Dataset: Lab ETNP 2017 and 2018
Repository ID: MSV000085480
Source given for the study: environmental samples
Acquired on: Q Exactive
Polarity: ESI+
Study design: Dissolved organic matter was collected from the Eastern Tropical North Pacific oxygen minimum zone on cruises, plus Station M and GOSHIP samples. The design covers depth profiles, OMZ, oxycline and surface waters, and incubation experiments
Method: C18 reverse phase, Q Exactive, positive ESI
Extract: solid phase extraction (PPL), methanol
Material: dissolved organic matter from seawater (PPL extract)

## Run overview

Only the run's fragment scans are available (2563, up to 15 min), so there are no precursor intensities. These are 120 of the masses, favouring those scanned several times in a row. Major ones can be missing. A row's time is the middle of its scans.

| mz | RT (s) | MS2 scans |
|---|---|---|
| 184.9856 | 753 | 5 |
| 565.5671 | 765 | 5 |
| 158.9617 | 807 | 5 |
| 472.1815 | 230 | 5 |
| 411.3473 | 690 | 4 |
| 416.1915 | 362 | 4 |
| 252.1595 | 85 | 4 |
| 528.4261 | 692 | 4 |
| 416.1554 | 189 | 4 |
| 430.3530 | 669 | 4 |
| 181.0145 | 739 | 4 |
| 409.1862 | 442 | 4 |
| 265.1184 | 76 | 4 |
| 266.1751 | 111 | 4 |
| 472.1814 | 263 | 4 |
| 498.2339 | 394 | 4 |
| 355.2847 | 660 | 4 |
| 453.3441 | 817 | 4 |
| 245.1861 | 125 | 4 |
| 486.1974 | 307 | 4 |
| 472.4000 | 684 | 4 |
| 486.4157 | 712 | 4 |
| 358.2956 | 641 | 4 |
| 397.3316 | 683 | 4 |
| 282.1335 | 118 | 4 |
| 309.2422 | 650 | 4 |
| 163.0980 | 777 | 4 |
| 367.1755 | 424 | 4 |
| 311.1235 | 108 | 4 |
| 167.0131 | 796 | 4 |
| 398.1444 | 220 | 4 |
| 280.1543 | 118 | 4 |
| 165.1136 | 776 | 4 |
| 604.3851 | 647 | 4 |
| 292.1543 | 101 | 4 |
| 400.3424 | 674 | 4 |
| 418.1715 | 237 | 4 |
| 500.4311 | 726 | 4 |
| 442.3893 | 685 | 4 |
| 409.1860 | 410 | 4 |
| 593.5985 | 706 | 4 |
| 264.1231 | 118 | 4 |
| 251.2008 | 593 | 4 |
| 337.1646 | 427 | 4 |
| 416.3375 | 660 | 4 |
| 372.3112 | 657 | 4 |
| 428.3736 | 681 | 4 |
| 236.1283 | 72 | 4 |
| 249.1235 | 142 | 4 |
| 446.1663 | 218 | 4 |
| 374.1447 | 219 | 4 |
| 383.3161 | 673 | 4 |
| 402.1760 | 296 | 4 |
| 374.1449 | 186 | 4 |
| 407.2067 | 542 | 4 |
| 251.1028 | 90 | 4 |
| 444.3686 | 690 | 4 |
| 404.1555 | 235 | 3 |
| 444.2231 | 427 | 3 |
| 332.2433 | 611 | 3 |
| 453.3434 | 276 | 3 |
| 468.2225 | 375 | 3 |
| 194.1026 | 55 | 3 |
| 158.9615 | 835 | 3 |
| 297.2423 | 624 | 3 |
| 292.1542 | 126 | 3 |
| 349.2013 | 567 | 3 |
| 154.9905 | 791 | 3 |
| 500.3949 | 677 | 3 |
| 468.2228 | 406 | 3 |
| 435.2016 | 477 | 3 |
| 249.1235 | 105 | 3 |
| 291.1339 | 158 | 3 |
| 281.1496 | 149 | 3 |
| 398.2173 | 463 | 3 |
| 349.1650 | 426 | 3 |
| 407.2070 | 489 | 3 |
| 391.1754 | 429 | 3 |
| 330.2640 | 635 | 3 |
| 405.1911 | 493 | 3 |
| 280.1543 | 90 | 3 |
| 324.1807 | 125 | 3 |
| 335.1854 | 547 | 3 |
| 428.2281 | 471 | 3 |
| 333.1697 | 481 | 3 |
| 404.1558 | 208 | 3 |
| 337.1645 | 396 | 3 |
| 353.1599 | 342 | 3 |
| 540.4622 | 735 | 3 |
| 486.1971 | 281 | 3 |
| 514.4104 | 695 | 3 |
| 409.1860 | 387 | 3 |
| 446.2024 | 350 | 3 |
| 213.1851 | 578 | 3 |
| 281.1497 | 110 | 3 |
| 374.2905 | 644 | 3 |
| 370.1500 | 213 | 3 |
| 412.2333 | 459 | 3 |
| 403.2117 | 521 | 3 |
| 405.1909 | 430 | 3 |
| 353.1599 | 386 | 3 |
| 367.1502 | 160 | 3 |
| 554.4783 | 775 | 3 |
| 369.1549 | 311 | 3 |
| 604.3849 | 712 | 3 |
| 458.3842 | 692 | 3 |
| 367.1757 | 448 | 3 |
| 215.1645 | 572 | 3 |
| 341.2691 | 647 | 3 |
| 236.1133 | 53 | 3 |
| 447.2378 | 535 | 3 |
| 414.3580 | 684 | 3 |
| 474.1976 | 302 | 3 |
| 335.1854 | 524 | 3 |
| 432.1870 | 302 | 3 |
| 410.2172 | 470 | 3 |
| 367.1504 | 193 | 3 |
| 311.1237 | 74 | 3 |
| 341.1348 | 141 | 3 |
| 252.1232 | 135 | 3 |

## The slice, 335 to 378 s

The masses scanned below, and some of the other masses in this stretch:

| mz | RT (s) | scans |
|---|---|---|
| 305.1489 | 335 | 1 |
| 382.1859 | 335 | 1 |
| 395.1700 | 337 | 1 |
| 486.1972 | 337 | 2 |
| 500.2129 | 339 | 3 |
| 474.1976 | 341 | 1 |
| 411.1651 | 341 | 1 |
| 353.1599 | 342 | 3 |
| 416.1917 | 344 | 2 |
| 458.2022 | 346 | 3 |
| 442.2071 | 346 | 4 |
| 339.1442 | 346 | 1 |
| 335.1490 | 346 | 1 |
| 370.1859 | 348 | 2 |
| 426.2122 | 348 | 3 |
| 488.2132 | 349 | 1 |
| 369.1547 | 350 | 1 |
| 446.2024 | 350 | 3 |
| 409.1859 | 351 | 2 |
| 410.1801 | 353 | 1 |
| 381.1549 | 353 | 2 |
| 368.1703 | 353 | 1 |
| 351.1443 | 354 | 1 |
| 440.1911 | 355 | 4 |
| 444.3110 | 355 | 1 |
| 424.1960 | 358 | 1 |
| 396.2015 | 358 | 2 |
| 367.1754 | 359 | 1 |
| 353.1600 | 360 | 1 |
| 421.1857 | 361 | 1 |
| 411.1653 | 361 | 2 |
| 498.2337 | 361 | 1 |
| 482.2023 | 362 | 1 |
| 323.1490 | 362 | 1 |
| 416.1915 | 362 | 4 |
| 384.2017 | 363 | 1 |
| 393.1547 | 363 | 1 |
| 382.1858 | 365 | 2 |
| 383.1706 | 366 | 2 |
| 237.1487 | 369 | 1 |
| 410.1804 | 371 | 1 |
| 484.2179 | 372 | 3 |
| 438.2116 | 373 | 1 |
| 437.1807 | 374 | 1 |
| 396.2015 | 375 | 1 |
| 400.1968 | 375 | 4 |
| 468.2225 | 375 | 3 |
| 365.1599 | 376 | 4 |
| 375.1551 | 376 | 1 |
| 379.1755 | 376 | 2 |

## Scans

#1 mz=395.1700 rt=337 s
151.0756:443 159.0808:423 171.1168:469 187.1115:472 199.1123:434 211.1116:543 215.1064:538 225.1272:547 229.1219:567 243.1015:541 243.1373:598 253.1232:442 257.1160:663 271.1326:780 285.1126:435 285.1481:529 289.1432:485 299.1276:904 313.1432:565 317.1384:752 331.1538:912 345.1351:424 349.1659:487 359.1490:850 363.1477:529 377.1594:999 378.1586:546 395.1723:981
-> Likely formula C20H26O8 ([M+H]+, ion C20H27O8+). (p = 0.96).
Peak formulas, by exact mass: 151.0756: C9H11O2+; 159.0808: C11H11O+; 171.1168: C13H15+; 187.1115: C13H15O+; 199.1123: C14H15O+; 211.1116: C15H15O+; 215.1064: C14H15O2+; 225.1272: C16H17O+; 229.1219: C15H17O2+; 243.1015: C15H15O3+; 243.1373: C16H19O2+; 253.1232: C17H17O2+; 271.1326: C17H19O3+; 285.1126: C17H17O4+; 285.1481: C18H21O3+; 289.1432: C17H21O4+; 299.1276: C18H19O4+; 313.1432: C19H21O4+; 317.1384: C18H21O5+ (C2H6O3 lost); 331.1538: C19H23O5+ (CH2O2 + H2O lost); 349.1659: C19H25O6+ (CH2O2 lost); 359.1490: C20H23O6+ (2 H2O lost); 377.1594: C20H25O7+ (H2O lost); 395.1723: precursor

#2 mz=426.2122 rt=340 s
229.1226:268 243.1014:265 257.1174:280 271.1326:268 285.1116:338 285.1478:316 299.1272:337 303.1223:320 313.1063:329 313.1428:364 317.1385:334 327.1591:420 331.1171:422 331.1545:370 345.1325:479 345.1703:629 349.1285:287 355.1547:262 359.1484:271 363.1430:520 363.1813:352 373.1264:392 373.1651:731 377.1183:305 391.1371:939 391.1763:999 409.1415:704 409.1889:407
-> Likely formula C21H28O8 ([M+NH4]+, ion C21H32NO8+). (p = 0.96).
Peak formulas, by exact mass: 229.1226: C15H17O2+; 285.1478: C18H21O3+; 299.1272: C18H19O4+; 313.1063: C18H17O5+; 313.1428: C19H21O4+; 317.1385: C18H21O5+; 327.1591: C20H23O4+; 331.1171: C18H19O6+; 331.1545: C19H23O5+; 345.1325: C19H21O6+; 345.1703: C20H25O5+; 349.1285: C18H21O7+; 355.1547: C21H23O5+; 359.1484: C20H23O6+; 363.1430: C19H23O7+; 363.1813: C20H27O6+ (CH5NO2 lost); 373.1651: C21H25O6+ (2 H2O + NH3 lost); 391.1763: C21H27O7+ (H2O + NH3 lost)

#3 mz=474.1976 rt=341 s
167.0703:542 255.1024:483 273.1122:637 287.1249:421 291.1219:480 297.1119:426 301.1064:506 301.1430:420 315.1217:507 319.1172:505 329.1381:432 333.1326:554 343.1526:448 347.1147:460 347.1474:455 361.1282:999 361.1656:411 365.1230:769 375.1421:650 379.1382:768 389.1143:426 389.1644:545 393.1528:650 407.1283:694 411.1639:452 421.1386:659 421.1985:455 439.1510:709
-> Composition C21H32NO11+; not identified further. (p = 0.95).
Peak formulas, by exact mass: 167.0703: C9H11O3+; 255.1024: C16H15O3+; 291.1219: C16H19O5+; 297.1119: C18H17O4+; 301.1430: C18H21O4+; 315.1217: C18H19O5+; 329.1381: C19H21O5+; 333.1326: C18H21O6+; 343.1526: C20H23O5+; 361.1282: C19H21O7+; 361.1656: C20H25O6+; 365.1230: C18H21O8+; 379.1382: C19H23O8+; 411.1639: C20H27O9+ (CH5NO2 lost)

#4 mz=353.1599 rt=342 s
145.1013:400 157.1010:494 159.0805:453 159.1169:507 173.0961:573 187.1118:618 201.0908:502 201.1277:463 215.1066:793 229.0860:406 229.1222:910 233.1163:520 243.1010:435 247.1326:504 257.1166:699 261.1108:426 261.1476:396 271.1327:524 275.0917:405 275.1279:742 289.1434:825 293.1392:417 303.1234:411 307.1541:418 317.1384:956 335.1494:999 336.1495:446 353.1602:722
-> Composition C18H25O7+; not identified further. (p = 1.00).
Peak formulas, by exact mass: 145.1013: C11H13+; 157.1010: C12H13+; 159.0805: C11H11O+; 159.1169: C12H15+; 173.0961: C12H13O+; 187.1118: C13H15O+; 201.0908: C13H13O2+; 201.1277: C14H17O+; 215.1066: C14H15O2+; 229.1222: C15H17O2+; 233.1163: C14H17O3+; 243.1010: C15H15O3+; 247.1326: C15H19O3+; 257.1166: C16H17O3+; 261.1476: C16H21O3+ (C2H4O4 lost); 271.1327: C17H19O3+; 275.0917: C15H15O5+; 275.1279: C16H19O4+ (C2H6O3 lost); 289.1434: C17H21O4+ (CH2O2 + H2O lost); 293.1392: C16H21O5+ (C2H4O2 lost); 303.1234: C17H19O5+; 307.1541: C17H23O5+ (CH2O2 lost); 317.1384: C18H21O5+ (2 H2O lost); 335.1494: C18H23O6+ (H2O lost); 353.1602: precursor

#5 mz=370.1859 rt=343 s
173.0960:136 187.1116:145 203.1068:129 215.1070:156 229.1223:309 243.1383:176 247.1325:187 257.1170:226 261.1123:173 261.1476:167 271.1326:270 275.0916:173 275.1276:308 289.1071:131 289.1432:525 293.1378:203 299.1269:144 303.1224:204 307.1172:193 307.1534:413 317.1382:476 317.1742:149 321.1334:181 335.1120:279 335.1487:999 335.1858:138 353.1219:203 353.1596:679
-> Likely formula C18H24O7 ([M+NH4]+, ion C18H28NO7+). (p = 0.98).
Peak formulas, by exact mass: 173.0960: C12H13O+; 187.1116: C13H15O+; 203.1068: C13H15O2+; 229.1223: C15H17O2+; 243.1383: C16H19O2+; 247.1325: C15H19O3+; 257.1170: C16H17O3+; 261.1123: C15H17O4+; 261.1476: C16H21O3+; 271.1326: C17H19O3+; 275.0916: C15H15O5+; 275.1276: C16H19O4+; 289.1071: C16H17O5+; 289.1432: C17H21O4+; 293.1378: C16H21O5+ (C2H7NO2 lost); 299.1269: C18H19O4+; 303.1224: C17H19O5+; 307.1172: C16H19O6+; 307.1534: C17H23O5+ (CH5NO2 lost); 317.1382: C18H21O5+ (2 H2O + NH3 lost); 321.1334: C17H21O6+; 335.1487: C18H23O6+ (H2O + NH3 lost); 353.1596: C18H25O7+ (NH3 lost)

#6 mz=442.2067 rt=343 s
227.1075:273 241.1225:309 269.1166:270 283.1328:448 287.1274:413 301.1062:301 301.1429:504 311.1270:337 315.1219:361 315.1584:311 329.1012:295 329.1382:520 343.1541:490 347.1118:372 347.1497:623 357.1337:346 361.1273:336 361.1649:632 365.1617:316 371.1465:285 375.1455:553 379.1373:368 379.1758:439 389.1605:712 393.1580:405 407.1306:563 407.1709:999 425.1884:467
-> Likely formula C21H28O9 ([M+NH4]+, ion C21H32NO9+). (p = 0.96).
Peak formulas, by exact mass: 227.1075: C15H15O2+; 241.1225: C16H17O2+; 283.1328: C18H19O3+; 301.1429: C18H21O4+; 311.1270: C19H19O4+; 315.1219: C18H19O5+; 315.1584: C19H23O4+; 329.1012: C18H17O6+; 329.1382: C19H21O5+; 343.1541: C20H23O5+; 347.1118: C18H19O7+; 347.1497: C19H23O6+; 357.1337: C20H21O6+; 361.1273: C19H21O7+; 361.1649: C20H25O6+; 375.1455: C20H23O7+; 379.1373: C19H23O8+; 379.1758: C20H27O7+ (CH5NO2 lost); 389.1605: C21H25O7+ (2 H2O + NH3 lost); 407.1709: C21H27O8+ (H2O + NH3 lost)

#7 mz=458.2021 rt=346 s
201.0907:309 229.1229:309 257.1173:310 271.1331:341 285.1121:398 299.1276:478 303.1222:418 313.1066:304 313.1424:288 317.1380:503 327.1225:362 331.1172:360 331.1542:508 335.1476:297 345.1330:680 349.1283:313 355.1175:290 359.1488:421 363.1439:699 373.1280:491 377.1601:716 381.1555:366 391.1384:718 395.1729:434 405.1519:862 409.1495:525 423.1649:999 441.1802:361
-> Likely formula C21H28O10 ([M+NH4]+, ion C21H32NO10+). (p = 0.96).
Peak formulas, by exact mass: 201.0907: C13H13O2+; 229.1229: C15H17O2+; 299.1276: C18H19O4+; 313.1066: C18H17O5+; 313.1424: C19H21O4+; 317.1380: C18H21O5+; 327.1225: C19H19O5+; 331.1172: C18H19O6+; 331.1542: C19H23O5+; 335.1476: C18H23O6+; 345.1330: C19H21O6+; 349.1283: C18H21O7+; 355.1175: C20H19O6+; 359.1488: C20H23O6+; 363.1439: C19H23O7+; 373.1280: C20H21O7+; 377.1601: C20H25O7+; 381.1555: C19H25O8+ (C2H7NO2 lost); 391.1384: C20H23O8+; 409.1495: C20H25O9+; 423.1649: C21H27O9+ (H2O + NH3 lost)

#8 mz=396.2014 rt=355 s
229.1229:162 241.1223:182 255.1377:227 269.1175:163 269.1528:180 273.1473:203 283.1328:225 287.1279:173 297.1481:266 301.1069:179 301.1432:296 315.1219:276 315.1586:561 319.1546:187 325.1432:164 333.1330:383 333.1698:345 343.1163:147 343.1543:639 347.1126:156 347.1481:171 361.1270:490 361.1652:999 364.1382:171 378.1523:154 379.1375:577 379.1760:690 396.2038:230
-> Likely formula C20H26O7 ([M+NH4]+, ion C20H30NO7+). (p = 0.96).
Peak formulas, by exact mass: 229.1229: C15H17O2+; 255.1377: C17H19O2+; 269.1175: C17H17O3+; 269.1528: C18H21O2+; 283.1328: C18H19O3+; 287.1279: C17H19O4+; 297.1481: C19H21O3+; 301.1069: C17H17O5+; 301.1432: C18H21O4+; 315.1219: C18H19O5+; 315.1586: C19H23O4+; 319.1546: C18H23O5+ (C2H7NO2 lost); 325.1432: C20H21O4+; 333.1330: C18H21O6+; 333.1698: C19H25O5+ (CH5NO2 lost); 343.1543: C20H23O5+ (2 H2O + NH3 lost); 347.1481: C19H23O6+; 361.1652: C20H25O6+ (H2O + NH3 lost); 379.1760: C20H27O7+ (NH3 lost); 396.2038: precursor

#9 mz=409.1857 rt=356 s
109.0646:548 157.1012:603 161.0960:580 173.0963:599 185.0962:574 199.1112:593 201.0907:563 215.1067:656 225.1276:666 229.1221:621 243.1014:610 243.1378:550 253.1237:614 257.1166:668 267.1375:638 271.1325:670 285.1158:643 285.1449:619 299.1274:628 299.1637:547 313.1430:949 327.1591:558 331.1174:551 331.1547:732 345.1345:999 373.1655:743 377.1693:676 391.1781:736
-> Likely formula C21H28O8 ([M+H]+, ion C21H29O8+). (p = 0.93).
Peak formulas, by exact mass: 109.0646: C7H9O+; 157.1012: C12H13+; 161.0960: C11H13O+; 173.0963: C12H13O+; 185.0962: C13H13O+; 199.1112: C14H15O+; 201.0907: C13H13O2+; 215.1067: C14H15O2+; 225.1276: C16H17O+; 229.1221: C15H17O2+; 243.1014: C15H15O3+; 243.1378: C16H19O2+; 257.1166: C16H17O3+; 267.1375: C18H19O2+; 271.1325: C17H19O3+; 299.1274: C18H19O4+; 299.1637: C19H23O3+; 313.1430: C19H21O4+; 327.1591: C20H23O4+; 331.1174: C18H19O6+; 331.1547: C19H23O5+ (C2H6O3 lost); 345.1345: C19H21O6+; 373.1655: C21H25O6+ (2 H2O lost)

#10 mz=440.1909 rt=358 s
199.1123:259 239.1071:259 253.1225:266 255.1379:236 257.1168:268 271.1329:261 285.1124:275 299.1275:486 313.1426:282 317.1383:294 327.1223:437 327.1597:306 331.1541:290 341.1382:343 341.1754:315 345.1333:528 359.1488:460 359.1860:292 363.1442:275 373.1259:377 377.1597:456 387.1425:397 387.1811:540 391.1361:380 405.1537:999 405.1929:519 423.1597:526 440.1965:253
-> Likely formula C21H26O9 ([M+NH4]+, ion C21H30NO9+). (p = 0.99).
Peak formulas, by exact mass: 199.1123: C14H15O+; 239.1071: C16H15O2+; 255.1379: C17H19O2+; 257.1168: C16H17O3+; 271.1329: C17H19O3+; 299.1275: C18H19O4+; 313.1426: C19H21O4+; 317.1383: C18H21O5+; 327.1223: C19H19O5+; 327.1597: C20H23O4+; 331.1541: C19H23O5+; 341.1382: C20H21O5+; 345.1333: C19H21O6+; 359.1488: C20H23O6+; 363.1442: C19H23O7+ (C2H7NO2 lost); 377.1597: C20H25O7+ (CH5NO2 lost); 387.1425: C21H23O7+ (2 H2O + NH3 lost); 405.1537: C21H25O8+ (H2O + NH3 lost); 440.1965: precursor

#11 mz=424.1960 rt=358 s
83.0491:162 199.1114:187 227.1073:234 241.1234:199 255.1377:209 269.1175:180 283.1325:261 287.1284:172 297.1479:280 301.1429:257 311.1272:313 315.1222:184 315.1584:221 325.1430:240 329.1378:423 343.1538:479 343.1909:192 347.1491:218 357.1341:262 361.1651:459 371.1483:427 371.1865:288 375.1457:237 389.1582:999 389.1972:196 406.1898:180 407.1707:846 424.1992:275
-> Likely formula C21H26O8 ([M+NH4]+, ion C21H30NO8+). (p = 0.94).
Peak formulas, by exact mass: 83.0491: C5H7O+; 199.1114: C14H15O+; 227.1073: C15H15O2+; 241.1234: C16H17O2+; 255.1377: C17H19O2+; 283.1325: C18H19O3+; 287.1284: C17H19O4+; 297.1479: C19H21O3+; 301.1429: C18H21O4+; 311.1272: C19H19O4+; 315.1222: C18H19O5+; 315.1584: C19H23O4+; 325.1430: C20H21O4+; 329.1378: C19H21O5+; 343.1538: C20H23O5+; 347.1491: C19H23O6+ (C2H7NO2 lost); 357.1341: C20H21O6+; 361.1651: C20H25O6+ (CH5NO2 lost); 371.1483: C21H23O6+ (2 H2O + NH3 lost); 375.1457: C20H23O7+; 389.1582: C21H25O7+ (H2O + NH3 lost); 407.1707: C21H27O8+ (NH3 lost); 424.1992: precursor

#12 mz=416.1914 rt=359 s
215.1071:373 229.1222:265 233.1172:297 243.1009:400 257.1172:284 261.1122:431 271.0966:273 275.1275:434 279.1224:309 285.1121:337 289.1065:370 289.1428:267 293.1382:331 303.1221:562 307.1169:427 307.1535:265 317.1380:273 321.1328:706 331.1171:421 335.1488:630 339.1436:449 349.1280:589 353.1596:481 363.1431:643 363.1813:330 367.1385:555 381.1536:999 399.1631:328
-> Likely formula C19H26O9 ([M+NH4]+, ion C19H30NO9+). (p = 0.95).
Peak formulas, by exact mass: 215.1071: C14H15O2+; 233.1172: C14H17O3+; 257.1172: C16H17O3+; 271.0966: C16H15O4+; 275.1275: C16H19O4+; 279.1224: C15H19O5+; 285.1121: C17H17O4+; 289.1065: C16H17O5+; 289.1428: C17H21O4+; 293.1382: C16H21O5+; 303.1221: C17H19O5+; 307.1169: C16H19O6+; 307.1535: C17H23O5+; 317.1380: C18H21O5+; 321.1328: C17H21O6+; 331.1171: C18H19O6+; 335.1488: C18H23O6+; 339.1436: C17H23O7+ (C2H7NO2 lost); 349.1280: C18H21O7+; 353.1596: C18H25O7+ (CH5NO2 lost); 363.1431: C19H23O7+ (2 H2O + NH3 lost); 367.1385: C18H23O8+; 381.1536: C19H25O8+ (H2O + NH3 lost)

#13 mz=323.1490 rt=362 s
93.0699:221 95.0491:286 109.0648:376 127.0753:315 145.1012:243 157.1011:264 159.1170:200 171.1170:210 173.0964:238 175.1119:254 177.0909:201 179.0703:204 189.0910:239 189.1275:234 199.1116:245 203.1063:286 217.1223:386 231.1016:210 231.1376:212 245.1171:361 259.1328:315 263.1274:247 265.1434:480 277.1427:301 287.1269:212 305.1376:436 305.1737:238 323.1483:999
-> Composition C17H23O6+; not identified further. (p = 1.00).
Peak formulas, by exact mass: 93.0699: C7H9+; 95.0491: C6H7O+; 109.0648: C7H9O+; 127.0753: C7H11O2+; 145.1012: C11H13+; 157.1011: C12H13+; 159.1170: C12H15+; 171.1170: C13H15+; 173.0964: C12H13O+; 175.1119: C12H15O+; 177.0909: C11H13O2+; 179.0703: C10H11O3+; 189.0910: C12H13O2+; 189.1275: C13H17O+; 199.1116: C14H15O+; 203.1063: C13H15O2+; 217.1223: C14H17O2+; 231.1016: C14H15O3+ (C3H8O3 lost); 231.1376: C15H19O2+ (C2H4O4 lost); 245.1171: C15H17O3+ (C2H6O3 lost); 259.1328: C16H19O3+ (CH2O2 + H2O lost); 263.1274: C15H19O4+ (C2H4O2 lost); 265.1434: C15H21O4+ (C2H2O2 lost); 277.1427: C16H21O4+ (CH2O2 lost); 287.1269: C17H19O4+ (2 H2O lost); 305.1376: C17H21O5+ (H2O lost); 323.1483: precursor

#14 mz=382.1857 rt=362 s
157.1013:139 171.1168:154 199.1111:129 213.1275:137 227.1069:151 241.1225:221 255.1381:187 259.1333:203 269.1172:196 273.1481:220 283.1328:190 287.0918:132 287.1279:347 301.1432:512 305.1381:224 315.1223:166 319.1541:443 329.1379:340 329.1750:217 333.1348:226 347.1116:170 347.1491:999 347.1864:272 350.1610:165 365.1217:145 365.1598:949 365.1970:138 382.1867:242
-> Likely formula C19H24O7 ([M+NH4]+, ion C19H28NO7+). (p = 0.96).
Peak formulas, by exact mass: 157.1013: C12H13+; 171.1168: C13H15+; 199.1111: C14H15O+; 213.1275: C15H17O+; 241.1225: C16H17O2+; 255.1381: C17H19O2+; 259.1333: C16H19O3+; 269.1172: C17H17O3+; 273.1481: C17H21O3+; 283.1328: C18H19O3+; 287.0918: C16H15O5+; 287.1279: C17H19O4+; 301.1432: C18H21O4+; 305.1381: C17H21O5+ (C2H7NO2 lost); 315.1223: C18H19O5+; 319.1541: C18H23O5+ (CH5NO2 lost); 329.1379: C19H21O5+ (2 H2O + NH3 lost); 333.1348: C18H21O6+; 347.1491: C19H23O6+ (H2O + NH3 lost); 350.1610: C18H24NO6+ (CH4O lost); 365.1598: C19H25O7+ (NH3 lost); 382.1867: precursor

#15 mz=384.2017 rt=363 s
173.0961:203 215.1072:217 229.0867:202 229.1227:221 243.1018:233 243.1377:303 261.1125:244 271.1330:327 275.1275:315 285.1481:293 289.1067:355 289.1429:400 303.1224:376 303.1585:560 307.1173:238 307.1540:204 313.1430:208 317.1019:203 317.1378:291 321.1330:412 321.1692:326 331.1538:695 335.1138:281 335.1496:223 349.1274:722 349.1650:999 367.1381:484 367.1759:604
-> Likely formula C19H26O7 ([M+NH4]+, ion C19H30NO7+). (p = 0.98).
Peak formulas, by exact mass: 173.0961: C12H13O+; 243.1377: C16H19O2+; 271.1330: C17H19O3+; 275.1275: C16H19O4+; 285.1481: C18H21O3+; 289.1067: C16H17O5+; 289.1429: C17H21O4+; 303.1224: C17H19O5+; 303.1585: C18H23O4+; 307.1173: C16H19O6+; 307.1540: C17H23O5+ (C2H7NO2 lost); 313.1430: C19H21O4+; 317.1378: C18H21O5+; 321.1330: C17H21O6+; 321.1692: C18H25O5+ (CH5NO2 lost); 331.1538: C19H23O5+ (2 H2O + NH3 lost); 335.1496: C18H23O6+; 349.1650: C19H25O6+ (H2O + NH3 lost); 367.1759: C19H27O7+ (NH3 lost)

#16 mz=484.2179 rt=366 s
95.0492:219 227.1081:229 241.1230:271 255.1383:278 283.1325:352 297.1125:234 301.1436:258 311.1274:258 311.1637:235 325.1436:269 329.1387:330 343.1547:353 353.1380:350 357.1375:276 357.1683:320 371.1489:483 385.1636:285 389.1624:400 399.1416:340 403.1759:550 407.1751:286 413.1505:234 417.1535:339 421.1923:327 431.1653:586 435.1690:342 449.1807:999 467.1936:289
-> Likely formula C23H30O10 ([M+NH4]+, ion C23H34NO10+). (p = 0.95).
Peak formulas, by exact mass: 95.0492: C6H7O+; 241.1230: C16H17O2+; 255.1383: C17H19O2+; 301.1436: C18H21O4+; 311.1637: C20H23O3+; 325.1436: C20H21O4+; 343.1547: C20H23O5+; 353.1380: C21H21O5+; 357.1683: C21H25O5+; 371.1489: C21H23O6+; 385.1636: C22H25O6+; 403.1759: C22H27O7+; 417.1535: C22H25O8+; 449.1807: C23H29O9+ (H2O + NH3 lost)

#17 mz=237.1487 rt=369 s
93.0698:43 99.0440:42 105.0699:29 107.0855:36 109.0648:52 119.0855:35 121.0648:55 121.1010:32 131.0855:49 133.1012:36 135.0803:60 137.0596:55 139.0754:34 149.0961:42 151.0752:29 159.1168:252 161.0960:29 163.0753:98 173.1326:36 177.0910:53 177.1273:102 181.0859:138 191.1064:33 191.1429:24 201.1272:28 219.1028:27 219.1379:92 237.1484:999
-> Likely formula C14H20O3 ([M+H]+, ion C14H21O3+). (p = 0.90).
Peak formulas, by exact mass: 93.0698: C7H9+; 99.0440: C5H7O2+; 105.0699: C8H9+; 107.0855: C8H11+; 109.0648: C7H9O+; 119.0855: C9H11+; 121.0648: C8H9O+; 121.1010: C9H13+; 131.0855: C10H11+; 133.1012: C10H13+; 135.0803: C9H11O+; 137.0596: C8H9O2+; 139.0754: C8H11O2+ (C6H10O lost); 149.0961: C10H13O+ (C4H8O2 lost); 151.0752: C9H11O2+ (C5H10O lost); 159.1168: C12H15+ (C2H6O3 lost); 161.0960: C11H13O+ (C3H8O2 lost); 163.0753: C10H11O2+ (C4H10O lost); 173.1326: C13H17+ (CH2O2 + H2O lost); 177.0910: C11H13O2+ (C3H8O lost); 177.1273: C12H17O+ (C2H4O2 lost); 181.0859: C10H13O3+ (C4H8 lost); 191.1064: C12H15O2+ (C2H6O lost); 191.1429: C13H19O+ (CH2O2 lost); 201.1272: C14H17O+ (2 H2O lost); 219.1379: C14H19O2+ (H2O lost); 237.1484: precursor

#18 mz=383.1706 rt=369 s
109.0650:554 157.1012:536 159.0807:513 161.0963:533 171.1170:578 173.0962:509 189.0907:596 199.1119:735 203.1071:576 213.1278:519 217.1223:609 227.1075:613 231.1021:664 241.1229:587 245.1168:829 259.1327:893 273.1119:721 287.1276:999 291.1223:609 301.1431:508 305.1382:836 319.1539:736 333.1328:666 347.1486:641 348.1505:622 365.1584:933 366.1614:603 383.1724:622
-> Composition C19H27O8+; not identified further. (p = 1.00).
Peak formulas, by exact mass: 109.0650: C7H9O+; 157.1012: C12H13+; 159.0807: C11H11O+; 161.0963: C11H13O+; 171.1170: C13H15+; 173.0962: C12H13O+; 189.0907: C12H13O2+; 199.1119: C14H15O+; 203.1071: C13H15O2+; 213.1278: C15H17O+; 217.1223: C14H17O2+; 231.1021: C14H15O3+; 241.1229: C16H17O2+; 245.1168: C15H17O3+; 259.1327: C16H19O3+; 273.1119: C16H17O4+; 287.1276: C17H19O4+; 291.1223: C16H19O5+ (C3H8O3 lost); 301.1431: C18H21O4+; 305.1382: C17H21O5+ (C2H6O3 lost); 319.1539: C18H23O5+ (CH2O2 + H2O lost); 333.1328: C18H21O6+; 347.1486: C19H23O6+ (2 H2O lost); 365.1584: C19H25O7+ (H2O lost); 383.1724: precursor

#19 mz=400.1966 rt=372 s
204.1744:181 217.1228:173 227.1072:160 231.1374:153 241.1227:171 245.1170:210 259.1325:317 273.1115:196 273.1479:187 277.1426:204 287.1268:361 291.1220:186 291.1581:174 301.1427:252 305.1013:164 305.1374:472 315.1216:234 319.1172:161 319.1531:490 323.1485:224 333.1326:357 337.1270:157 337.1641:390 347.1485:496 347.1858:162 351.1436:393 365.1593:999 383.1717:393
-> Likely formula C19H26O8 ([M+NH4]+, ion C19H30NO8+). (p = 0.99).
Peak formulas, by exact mass: 204.1744: C14H22N+; 217.1228: C14H17O2+; 231.1374: C15H19O2+; 241.1227: C16H17O2+; 259.1325: C16H19O3+; 273.1115: C16H17O4+; 273.1479: C17H21O3+; 277.1426: C16H21O4+; 287.1268: C17H19O4+; 291.1220: C16H19O5+; 291.1581: C17H23O4+; 301.1427: C18H21O4+; 305.1013: C16H17O6+; 305.1374: C17H21O5+; 315.1216: C18H19O5+; 319.1172: C17H19O6+; 319.1531: C18H23O5+; 323.1485: C17H23O6+ (C2H7NO2 lost); 333.1326: C18H21O6+; 337.1270: C17H21O7+; 337.1641: C18H25O6+ (CH5NO2 lost); 347.1485: C19H23O6+ (2 H2O + NH3 lost); 351.1436: C18H23O7+; 365.1593: C19H25O7+ (H2O + NH3 lost); 383.1717: C19H27O8+ (NH3 lost)

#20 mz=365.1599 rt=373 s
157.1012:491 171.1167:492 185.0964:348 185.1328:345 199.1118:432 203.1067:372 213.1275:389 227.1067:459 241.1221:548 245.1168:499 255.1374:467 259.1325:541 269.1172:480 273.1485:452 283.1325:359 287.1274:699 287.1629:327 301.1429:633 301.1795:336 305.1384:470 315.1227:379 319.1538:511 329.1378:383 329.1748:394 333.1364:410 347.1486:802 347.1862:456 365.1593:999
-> Composition C19H25O7+; not identified further. (p = 1.00).
Peak formulas, by exact mass: 157.1012: C12H13+; 171.1167: C13H15+; 185.0964: C13H13O+; 185.1328: C14H17+; 199.1118: C14H15O+; 203.1067: C13H15O2+; 213.1275: C15H17O+; 227.1067: C15H15O2+; 241.1221: C16H17O2+; 245.1168: C15H17O3+; 255.1374: C17H19O2+; 259.1325: C16H19O3+; 269.1172: C17H17O3+; 273.1485: C17H21O3+ (C2H4O4 lost); 283.1325: C18H19O3+; 287.1274: C17H19O4+ (C2H6O3 lost); 301.1429: C18H21O4+ (CH2O2 + H2O lost); 305.1384: C17H21O5+ (C2H4O2 lost); 315.1227: C18H19O5+; 319.1538: C18H23O5+ (CH2O2 lost); 329.1378: C19H21O5+ (2 H2O lost); 347.1486: C19H23O6+ (H2O lost); 365.1593: precursor

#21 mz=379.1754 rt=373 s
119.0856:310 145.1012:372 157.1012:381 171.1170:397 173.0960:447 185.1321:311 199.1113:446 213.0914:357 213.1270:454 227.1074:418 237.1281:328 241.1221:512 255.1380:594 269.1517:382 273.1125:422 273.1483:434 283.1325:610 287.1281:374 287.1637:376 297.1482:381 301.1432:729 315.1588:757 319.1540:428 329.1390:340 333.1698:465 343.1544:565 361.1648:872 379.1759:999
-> Composition C20H27O7+; not identified further. (p = 1.00).
Peak formulas, by exact mass: 119.0856: C9H11+; 145.1012: C11H13+; 157.1012: C12H13+; 171.1170: C13H15+; 173.0960: C12H13O+; 185.1321: C14H17+; 199.1113: C14H15O+; 213.0914: C14H13O2+; 213.1270: C15H17O+; 227.1074: C15H15O2+; 237.1281: C17H17O+; 241.1221: C16H17O2+; 255.1380: C17H19O2+; 273.1125: C16H17O4+; 273.1483: C17H21O3+; 283.1325: C18H19O3+; 287.1281: C17H19O4+ (C3H8O3 lost); 287.1637: C18H23O3+ (C2H4O4 lost); 297.1482: C19H21O3+; 301.1432: C18H21O4+ (C2H6O3 lost); 315.1588: C19H23O4+ (CH2O2 + H2O lost); 319.1540: C18H23O5+ (C2H4O2 lost); 329.1390: C19H21O5+; 333.1698: C19H25O5+ (CH2O2 lost); 343.1544: C20H23O5+ (2 H2O lost); 361.1648: C20H25O6+ (H2O lost); 379.1759: precursor

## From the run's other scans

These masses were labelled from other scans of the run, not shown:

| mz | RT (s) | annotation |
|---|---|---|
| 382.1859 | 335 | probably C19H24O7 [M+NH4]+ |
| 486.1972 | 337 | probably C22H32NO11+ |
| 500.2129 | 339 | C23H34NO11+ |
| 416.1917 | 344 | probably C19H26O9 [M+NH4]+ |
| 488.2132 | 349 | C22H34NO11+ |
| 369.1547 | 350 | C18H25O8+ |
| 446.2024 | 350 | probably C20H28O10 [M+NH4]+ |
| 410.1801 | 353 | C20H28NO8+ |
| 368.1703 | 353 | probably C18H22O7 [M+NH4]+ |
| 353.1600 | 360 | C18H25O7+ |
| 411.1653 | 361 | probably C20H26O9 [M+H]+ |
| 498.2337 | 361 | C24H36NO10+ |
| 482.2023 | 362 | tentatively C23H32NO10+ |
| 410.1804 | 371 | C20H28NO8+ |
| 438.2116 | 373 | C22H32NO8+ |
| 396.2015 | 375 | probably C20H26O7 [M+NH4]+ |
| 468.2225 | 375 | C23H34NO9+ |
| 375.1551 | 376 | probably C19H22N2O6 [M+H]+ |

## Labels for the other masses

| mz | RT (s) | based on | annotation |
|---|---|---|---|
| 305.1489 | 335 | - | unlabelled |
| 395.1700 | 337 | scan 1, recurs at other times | probably C20H26O8 [M+H]+ (perhaps background, or a peak's tail) |
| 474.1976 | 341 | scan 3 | C21H32NO11+ |
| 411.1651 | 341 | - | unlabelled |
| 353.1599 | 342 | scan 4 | C18H25O7+ |
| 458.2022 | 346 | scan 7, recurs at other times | probably C21H28O10 [M+NH4]+ (perhaps background, or a peak's tail) |
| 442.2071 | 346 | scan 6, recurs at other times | probably C21H28O9 [M+NH4]+ (perhaps background, or a peak's tail) |
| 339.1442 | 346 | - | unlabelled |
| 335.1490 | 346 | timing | probably [M+H-H2O]+ of the molecule that gives 370.1859 (C18H24O7) |
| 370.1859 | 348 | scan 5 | probably C18H24O7 [M+NH4]+ |
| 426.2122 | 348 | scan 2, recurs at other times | probably C21H28O8 [M+NH4]+ (perhaps background, or a peak's tail) |
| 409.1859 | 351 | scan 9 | probably C21H28O8 [M+H]+ |
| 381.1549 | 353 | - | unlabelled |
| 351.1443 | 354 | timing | probably [M+H]+ of the molecule that gives 368.1703 (C18H22O7) |
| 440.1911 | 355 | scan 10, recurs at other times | probably C21H26O9 [M+NH4]+ (perhaps background, or a peak's tail) |
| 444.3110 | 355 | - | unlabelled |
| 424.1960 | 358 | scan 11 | probably C21H26O8 [M+NH4]+ |
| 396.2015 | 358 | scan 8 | probably C20H26O7 [M+NH4]+ |
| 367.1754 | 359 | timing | probably [M+H]+ of the molecule that gives 384.2017 (C19H26O7) |
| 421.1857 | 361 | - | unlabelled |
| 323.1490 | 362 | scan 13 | C17H23O6+ |
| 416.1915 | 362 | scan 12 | probably C19H26O9 [M+NH4]+ |
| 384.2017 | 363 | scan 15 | probably C19H26O7 [M+NH4]+ |
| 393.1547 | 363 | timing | probably [M+H-H2O]+ of the molecule that gives 411.1653 (C20H26O9) |
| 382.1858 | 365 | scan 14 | probably C19H24O7 [M+NH4]+ |
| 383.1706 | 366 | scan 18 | C19H27O8+ |
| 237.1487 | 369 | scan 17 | probably C14H20O3 [M+H]+ |
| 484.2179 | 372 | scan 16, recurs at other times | probably C23H30O10 [M+NH4]+ (perhaps background, or a peak's tail) |
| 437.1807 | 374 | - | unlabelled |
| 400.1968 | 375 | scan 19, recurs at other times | probably C19H26O8 [M+NH4]+ (perhaps background, or a peak's tail) |
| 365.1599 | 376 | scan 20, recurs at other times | C19H25O7+ (perhaps background, or a peak's tail) |
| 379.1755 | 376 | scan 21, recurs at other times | C20H27O7+ (perhaps background, or a peak's tail) |

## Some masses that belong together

- At 348 s, 2 masses probably come from one molecule, C18H24O7: 370.1859 [M+NH4]+ and 335.1490 [M+H-H2O]+.
- At 353 s, 2 masses probably come from one molecule, C18H22O7: 368.1703 [M+NH4]+ and 351.1443 [M+H]+.
- At 361 s, 2 masses probably come from one molecule, C20H26O9: 411.1653 [M+H]+ and 393.1547 [M+H-H2O]+.
- At 363 s, 2 masses probably come from one molecule, C19H26O7: 384.2017 [M+NH4]+ and 367.1754 [M+H]+.